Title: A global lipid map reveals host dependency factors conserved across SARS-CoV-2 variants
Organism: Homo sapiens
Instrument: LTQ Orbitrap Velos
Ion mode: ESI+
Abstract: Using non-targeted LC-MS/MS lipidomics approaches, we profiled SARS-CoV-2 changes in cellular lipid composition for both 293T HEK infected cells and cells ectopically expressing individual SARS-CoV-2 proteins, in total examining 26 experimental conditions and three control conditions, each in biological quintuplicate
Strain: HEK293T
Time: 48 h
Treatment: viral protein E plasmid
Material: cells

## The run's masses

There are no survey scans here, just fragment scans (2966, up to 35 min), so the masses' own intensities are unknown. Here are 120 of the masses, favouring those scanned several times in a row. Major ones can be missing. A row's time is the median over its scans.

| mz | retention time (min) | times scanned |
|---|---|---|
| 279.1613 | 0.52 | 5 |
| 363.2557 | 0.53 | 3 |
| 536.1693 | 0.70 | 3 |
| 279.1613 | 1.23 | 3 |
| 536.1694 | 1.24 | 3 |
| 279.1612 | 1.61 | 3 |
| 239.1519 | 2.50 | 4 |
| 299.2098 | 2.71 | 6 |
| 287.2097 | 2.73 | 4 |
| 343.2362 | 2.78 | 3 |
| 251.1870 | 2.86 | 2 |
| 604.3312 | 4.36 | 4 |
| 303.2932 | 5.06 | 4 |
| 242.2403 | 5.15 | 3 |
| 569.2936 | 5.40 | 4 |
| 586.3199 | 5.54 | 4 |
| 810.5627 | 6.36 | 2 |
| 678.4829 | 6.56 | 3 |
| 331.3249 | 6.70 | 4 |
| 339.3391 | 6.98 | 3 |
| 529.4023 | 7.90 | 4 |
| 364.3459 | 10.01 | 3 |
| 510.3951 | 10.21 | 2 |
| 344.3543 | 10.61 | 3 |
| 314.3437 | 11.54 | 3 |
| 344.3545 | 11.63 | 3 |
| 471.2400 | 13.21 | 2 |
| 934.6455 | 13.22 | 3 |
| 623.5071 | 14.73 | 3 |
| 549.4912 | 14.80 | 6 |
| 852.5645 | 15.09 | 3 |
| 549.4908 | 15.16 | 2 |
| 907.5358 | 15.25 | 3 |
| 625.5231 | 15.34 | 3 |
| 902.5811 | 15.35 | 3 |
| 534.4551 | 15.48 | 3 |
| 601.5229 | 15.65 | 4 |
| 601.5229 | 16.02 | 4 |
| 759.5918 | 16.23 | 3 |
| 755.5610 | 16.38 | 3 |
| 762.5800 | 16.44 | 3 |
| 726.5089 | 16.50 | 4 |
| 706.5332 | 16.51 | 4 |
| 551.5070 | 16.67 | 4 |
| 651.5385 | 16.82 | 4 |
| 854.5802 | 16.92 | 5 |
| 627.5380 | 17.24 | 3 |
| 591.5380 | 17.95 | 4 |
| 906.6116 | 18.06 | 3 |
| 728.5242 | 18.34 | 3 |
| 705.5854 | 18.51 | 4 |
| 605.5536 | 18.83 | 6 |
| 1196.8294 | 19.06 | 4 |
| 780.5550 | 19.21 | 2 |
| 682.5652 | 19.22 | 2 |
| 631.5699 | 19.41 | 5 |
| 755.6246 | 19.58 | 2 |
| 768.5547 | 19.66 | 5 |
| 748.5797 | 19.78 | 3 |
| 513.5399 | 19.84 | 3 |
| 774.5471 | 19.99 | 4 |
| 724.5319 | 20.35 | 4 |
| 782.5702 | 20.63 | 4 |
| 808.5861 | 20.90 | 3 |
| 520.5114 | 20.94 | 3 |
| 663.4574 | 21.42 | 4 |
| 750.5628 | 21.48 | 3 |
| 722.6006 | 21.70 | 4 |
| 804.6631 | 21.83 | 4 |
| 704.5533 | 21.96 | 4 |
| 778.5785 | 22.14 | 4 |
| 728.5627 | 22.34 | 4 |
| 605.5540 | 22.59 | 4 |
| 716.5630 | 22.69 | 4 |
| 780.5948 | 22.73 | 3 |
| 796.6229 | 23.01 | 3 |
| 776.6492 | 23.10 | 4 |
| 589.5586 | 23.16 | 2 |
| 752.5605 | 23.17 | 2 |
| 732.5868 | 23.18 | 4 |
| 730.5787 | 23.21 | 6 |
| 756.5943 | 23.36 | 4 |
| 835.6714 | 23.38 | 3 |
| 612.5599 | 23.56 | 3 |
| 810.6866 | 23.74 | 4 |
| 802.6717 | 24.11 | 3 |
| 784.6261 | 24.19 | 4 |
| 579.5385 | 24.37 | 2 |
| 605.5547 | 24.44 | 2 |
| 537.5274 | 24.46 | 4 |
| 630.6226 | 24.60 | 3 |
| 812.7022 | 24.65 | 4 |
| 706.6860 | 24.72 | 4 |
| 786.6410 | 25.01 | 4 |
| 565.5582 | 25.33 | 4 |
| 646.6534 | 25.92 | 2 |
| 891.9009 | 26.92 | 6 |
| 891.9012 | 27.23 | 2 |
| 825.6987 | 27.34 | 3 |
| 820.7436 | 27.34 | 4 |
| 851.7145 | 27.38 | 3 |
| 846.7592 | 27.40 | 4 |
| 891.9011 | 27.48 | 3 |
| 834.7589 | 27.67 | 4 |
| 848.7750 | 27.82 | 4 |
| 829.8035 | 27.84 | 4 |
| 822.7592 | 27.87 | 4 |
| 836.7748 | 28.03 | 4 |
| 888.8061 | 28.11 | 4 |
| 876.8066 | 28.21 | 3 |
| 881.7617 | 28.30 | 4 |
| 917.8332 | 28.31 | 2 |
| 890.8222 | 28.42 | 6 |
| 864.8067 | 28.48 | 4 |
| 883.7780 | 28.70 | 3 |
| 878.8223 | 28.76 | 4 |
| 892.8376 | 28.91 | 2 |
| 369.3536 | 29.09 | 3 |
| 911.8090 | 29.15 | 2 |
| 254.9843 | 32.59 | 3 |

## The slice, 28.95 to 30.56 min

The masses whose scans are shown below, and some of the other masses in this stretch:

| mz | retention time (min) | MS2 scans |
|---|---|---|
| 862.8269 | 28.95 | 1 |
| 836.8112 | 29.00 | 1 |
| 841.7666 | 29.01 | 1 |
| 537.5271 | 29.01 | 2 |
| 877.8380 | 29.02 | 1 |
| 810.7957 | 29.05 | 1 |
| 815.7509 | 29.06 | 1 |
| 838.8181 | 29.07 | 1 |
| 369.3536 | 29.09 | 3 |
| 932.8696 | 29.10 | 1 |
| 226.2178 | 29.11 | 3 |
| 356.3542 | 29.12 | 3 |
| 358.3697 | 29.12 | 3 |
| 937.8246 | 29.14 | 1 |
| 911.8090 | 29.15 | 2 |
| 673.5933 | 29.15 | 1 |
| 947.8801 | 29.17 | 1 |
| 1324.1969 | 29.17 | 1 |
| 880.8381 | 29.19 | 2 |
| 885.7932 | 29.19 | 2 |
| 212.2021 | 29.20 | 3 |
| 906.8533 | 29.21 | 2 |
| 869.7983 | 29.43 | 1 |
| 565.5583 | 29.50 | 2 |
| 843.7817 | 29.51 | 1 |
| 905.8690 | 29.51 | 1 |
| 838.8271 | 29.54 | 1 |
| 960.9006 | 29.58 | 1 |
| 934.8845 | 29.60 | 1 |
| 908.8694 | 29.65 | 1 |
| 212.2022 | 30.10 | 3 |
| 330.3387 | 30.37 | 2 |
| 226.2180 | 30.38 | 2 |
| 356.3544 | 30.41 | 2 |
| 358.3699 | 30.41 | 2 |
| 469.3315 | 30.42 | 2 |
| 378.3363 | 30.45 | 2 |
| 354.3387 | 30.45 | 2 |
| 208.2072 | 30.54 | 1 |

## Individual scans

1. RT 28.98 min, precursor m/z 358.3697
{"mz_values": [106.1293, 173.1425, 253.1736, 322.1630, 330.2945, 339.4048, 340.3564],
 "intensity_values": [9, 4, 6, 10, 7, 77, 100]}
Best ion formula, uncertain: C22H48NO2+.

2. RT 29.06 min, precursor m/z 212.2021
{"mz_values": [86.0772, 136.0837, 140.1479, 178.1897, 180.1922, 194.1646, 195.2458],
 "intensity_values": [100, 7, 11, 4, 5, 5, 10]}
Best ion formula, uncertain: C13H26NO+. Some main peaks are unassigned, so the spectrum may be mixed.

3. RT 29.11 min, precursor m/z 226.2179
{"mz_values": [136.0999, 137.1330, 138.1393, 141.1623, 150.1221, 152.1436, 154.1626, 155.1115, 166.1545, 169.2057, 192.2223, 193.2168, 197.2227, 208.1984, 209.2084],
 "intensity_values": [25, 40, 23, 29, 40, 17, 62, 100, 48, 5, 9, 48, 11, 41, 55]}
Best ion formula, uncertain: C14H28NO+. A better scan would help confirm this. Some main peaks are unassigned, so the spectrum may be mixed.

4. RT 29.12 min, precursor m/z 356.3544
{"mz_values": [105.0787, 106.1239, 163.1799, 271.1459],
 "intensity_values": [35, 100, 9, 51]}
Composition C22H46NO2+; not identified further. Some main peaks are unassigned, so the spectrum may be mixed.

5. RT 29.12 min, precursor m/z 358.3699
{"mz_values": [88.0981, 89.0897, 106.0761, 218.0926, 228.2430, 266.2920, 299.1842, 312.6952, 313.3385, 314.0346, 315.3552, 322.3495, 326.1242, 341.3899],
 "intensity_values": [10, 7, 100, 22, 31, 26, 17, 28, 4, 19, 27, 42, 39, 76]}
Composition C22H48NO2+; not identified further. Some main peaks are unassigned, so the spectrum may be mixed.

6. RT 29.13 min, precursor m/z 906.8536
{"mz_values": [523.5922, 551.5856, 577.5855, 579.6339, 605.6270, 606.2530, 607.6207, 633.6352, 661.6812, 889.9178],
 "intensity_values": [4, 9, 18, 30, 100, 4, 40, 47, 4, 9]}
Best ion formula, uncertain: C57H112NO6+. A better scan would help confirm this. (p = 0.78).
Peak assignments:
  605.6270: C41H81O2+

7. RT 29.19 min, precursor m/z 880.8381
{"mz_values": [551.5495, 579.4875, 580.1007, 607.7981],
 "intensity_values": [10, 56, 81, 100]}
Best ion formula, uncertain: C55H110NO6+. Some main peaks are unassigned, so the spectrum may be mixed.

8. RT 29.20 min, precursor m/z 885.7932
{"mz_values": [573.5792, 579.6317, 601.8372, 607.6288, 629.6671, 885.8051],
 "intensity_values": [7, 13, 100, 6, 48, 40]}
Composition C55H106NaO6+; not identified further. A better scan would help confirm this.

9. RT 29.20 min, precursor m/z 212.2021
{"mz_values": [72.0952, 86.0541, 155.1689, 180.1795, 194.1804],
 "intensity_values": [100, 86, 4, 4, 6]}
Best ion formula, uncertain: C13H26NO+. Some main peaks are unassigned, so the spectrum may be mixed.

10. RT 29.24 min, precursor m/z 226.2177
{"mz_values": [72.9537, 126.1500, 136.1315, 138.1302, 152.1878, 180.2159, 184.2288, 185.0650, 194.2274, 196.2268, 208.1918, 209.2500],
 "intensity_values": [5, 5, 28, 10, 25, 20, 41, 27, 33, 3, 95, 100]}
Best ion formula, uncertain: C14H28NO+. A better scan would help confirm this. Some main peaks are unassigned, so the spectrum may be mixed.

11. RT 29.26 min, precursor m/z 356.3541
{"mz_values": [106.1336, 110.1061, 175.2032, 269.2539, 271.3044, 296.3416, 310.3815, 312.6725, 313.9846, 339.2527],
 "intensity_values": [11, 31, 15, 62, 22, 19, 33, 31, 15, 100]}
Best ion formula, uncertain: C22H46NO2+.

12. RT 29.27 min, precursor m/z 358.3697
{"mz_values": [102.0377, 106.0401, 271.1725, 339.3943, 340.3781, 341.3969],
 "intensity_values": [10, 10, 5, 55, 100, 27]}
Best ion formula, uncertain: C22H48NO2+. Some main peaks are unassigned, so the spectrum may be mixed.

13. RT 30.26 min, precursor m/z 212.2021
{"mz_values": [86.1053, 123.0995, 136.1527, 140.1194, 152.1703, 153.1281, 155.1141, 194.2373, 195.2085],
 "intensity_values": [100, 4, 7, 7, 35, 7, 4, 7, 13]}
Best ion formula, uncertain: C13H26NO+. Some main peaks are unassigned, so the spectrum may be mixed.

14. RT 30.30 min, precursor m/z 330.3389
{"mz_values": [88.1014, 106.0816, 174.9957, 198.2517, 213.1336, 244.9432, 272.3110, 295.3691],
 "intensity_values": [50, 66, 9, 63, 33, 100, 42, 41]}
Best ion formula, uncertain: C20H44NO2+. Some main peaks are unassigned, so the spectrum may be mixed.

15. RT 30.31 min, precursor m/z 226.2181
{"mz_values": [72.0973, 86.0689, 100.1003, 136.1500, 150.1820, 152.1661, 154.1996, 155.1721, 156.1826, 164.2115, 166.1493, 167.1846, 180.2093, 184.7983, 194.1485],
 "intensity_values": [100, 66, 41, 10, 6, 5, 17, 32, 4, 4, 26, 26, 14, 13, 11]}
Best ion formula, uncertain: C14H28NO+. A better scan would help confirm this. Some main peaks are unassigned, so the spectrum may be mixed.

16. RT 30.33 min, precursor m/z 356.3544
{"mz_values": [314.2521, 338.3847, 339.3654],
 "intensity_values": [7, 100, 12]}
Best ion formula, uncertain: C22H46NO2+. Some main peaks are unassigned, so the spectrum may be mixed.

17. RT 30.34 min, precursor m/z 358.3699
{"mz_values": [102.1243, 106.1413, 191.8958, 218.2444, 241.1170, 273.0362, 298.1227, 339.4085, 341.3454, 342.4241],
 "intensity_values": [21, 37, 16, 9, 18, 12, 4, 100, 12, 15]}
Best ion formula, uncertain: C22H48NO2+. Some main peaks are unassigned, so the spectrum may be mixed.

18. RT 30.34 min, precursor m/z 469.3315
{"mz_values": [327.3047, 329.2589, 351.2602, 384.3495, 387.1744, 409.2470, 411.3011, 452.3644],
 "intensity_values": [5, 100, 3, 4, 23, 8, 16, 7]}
Best ion formula, uncertain: C28H46NaO4+. A better scan would help confirm this. Some main peaks are unassigned, so the spectrum may be mixed.

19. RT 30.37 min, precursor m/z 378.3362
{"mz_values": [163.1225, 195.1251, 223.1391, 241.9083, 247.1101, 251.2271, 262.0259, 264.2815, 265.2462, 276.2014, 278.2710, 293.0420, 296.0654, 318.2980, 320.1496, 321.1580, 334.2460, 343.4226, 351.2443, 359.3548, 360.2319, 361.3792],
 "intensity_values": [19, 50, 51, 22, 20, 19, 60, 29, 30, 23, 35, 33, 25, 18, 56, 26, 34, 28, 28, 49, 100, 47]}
Composition C22H45NNaO2+; not identified further. This ion alone may not settle the call. Some main peaks are unassigned, so the spectrum may be mixed.

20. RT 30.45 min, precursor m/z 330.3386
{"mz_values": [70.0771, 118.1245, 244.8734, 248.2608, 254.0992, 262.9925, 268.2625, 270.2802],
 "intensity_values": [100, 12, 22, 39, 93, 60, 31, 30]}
Composition C20H44NO2+; not identified further.

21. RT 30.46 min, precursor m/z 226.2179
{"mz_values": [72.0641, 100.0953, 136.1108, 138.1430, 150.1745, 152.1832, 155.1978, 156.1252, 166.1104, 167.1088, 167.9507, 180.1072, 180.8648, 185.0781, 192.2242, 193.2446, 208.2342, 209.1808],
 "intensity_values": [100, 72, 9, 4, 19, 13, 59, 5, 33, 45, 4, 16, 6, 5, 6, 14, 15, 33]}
Best ion formula, uncertain: C14H28NO+. A better scan would help confirm this. Some main peaks are unassigned, so the spectrum may be mixed.

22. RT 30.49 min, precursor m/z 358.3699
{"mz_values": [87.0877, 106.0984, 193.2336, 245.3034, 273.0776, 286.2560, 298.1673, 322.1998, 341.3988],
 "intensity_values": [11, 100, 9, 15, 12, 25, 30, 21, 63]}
Best ion formula, uncertain: C22H48NO2+.

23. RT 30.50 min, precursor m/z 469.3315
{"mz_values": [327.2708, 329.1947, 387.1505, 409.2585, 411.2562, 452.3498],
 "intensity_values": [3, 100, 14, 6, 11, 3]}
Best ion formula, uncertain: C28H46NaO4+. A better scan would help confirm this. Some main peaks are unassigned, so the spectrum may be mixed.

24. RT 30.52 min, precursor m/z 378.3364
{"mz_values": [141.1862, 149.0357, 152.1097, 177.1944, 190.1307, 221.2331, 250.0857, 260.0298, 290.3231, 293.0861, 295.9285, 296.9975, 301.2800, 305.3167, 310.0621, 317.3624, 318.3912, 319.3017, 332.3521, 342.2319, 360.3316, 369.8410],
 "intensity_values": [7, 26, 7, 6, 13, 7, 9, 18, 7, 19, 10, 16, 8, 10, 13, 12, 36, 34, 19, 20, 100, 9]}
Composition C22H45NNaO2+; not identified further. This ion alone may not settle the call. Some main peaks are unassigned, so the spectrum may be mixed.

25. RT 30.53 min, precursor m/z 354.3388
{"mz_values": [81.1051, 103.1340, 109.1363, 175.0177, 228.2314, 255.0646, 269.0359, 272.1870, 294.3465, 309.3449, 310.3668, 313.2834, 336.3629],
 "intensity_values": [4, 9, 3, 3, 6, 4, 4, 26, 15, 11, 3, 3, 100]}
Best ion formula, uncertain: C22H44NO2+. Some main peaks are unassigned, so the spectrum may be mixed.

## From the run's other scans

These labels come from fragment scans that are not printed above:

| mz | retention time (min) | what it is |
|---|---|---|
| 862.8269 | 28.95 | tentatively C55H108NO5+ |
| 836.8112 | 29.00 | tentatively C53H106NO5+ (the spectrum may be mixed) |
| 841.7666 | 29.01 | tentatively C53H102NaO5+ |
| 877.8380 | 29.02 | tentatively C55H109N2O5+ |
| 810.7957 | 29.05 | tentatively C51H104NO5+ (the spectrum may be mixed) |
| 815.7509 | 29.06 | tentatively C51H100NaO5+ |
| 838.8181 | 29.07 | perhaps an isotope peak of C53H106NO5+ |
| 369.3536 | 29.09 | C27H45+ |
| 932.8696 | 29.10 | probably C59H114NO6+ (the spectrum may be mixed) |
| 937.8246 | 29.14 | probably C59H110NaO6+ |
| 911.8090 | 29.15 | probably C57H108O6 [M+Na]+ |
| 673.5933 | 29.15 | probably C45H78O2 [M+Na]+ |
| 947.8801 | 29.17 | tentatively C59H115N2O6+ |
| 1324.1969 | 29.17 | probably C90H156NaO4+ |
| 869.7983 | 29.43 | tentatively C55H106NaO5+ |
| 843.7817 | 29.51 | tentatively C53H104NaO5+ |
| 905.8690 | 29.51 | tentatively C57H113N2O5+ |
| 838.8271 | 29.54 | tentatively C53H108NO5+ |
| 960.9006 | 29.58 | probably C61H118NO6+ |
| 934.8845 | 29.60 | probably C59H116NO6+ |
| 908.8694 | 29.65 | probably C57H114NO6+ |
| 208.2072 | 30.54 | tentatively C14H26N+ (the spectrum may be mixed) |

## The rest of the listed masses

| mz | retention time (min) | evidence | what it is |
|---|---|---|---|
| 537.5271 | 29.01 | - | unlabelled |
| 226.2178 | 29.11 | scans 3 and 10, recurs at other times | tentatively C14H28NO+ (the spectrum may be mixed) (perhaps background, or a peak's tail) |
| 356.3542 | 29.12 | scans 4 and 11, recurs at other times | probably C22H46NO2+ (the spectrum may be mixed) (perhaps background, or a peak's tail) |
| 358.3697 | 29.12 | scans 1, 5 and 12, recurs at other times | tentatively C22H48NO2+ (perhaps background, or a peak's tail) |
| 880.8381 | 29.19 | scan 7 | tentatively C55H110NO6+ (the spectrum may be mixed) |
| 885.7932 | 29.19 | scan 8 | probably C55H106NaO6+ |
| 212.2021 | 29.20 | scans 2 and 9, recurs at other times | tentatively C13H26NO+ (the spectrum may be mixed) (perhaps background, or a peak's tail) |
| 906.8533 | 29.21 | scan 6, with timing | probably [M+NH4]+ of the molecule that gives 911.8090 (C57H108O6) |
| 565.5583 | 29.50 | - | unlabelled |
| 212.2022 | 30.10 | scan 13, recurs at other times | tentatively C13H26NO+ (the spectrum may be mixed) (perhaps background, or a peak's tail) |
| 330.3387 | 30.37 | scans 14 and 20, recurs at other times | tentatively C20H44NO2+ (the spectrum may be mixed) (perhaps background, or a peak's tail) |
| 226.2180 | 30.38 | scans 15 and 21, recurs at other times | tentatively C14H28NO+ (the spectrum may be mixed) (perhaps background, or a peak's tail) |
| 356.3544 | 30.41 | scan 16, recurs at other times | tentatively C22H46NO2+ (the spectrum may be mixed) (perhaps background, or a peak's tail) |
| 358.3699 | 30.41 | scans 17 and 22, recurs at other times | tentatively C22H48NO2+ (the spectrum may be mixed) (perhaps background, or a peak's tail) |
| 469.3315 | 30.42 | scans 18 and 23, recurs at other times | tentatively C28H46NaO4+ (the spectrum may be mixed) (perhaps background, or a peak's tail) |
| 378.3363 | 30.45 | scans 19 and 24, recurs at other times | probably C22H45NNaO2+ (the spectrum may be mixed) (perhaps background, or a peak's tail) |
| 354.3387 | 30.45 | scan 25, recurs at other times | tentatively C22H44NO2+ (the spectrum may be mixed) (perhaps background, or a peak's tail) |

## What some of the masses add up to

- At 29.15 min, 2 masses probably come from one molecule, C57H108O6: 911.8090 [M+Na]+ and 906.8533 [M+NH4]+.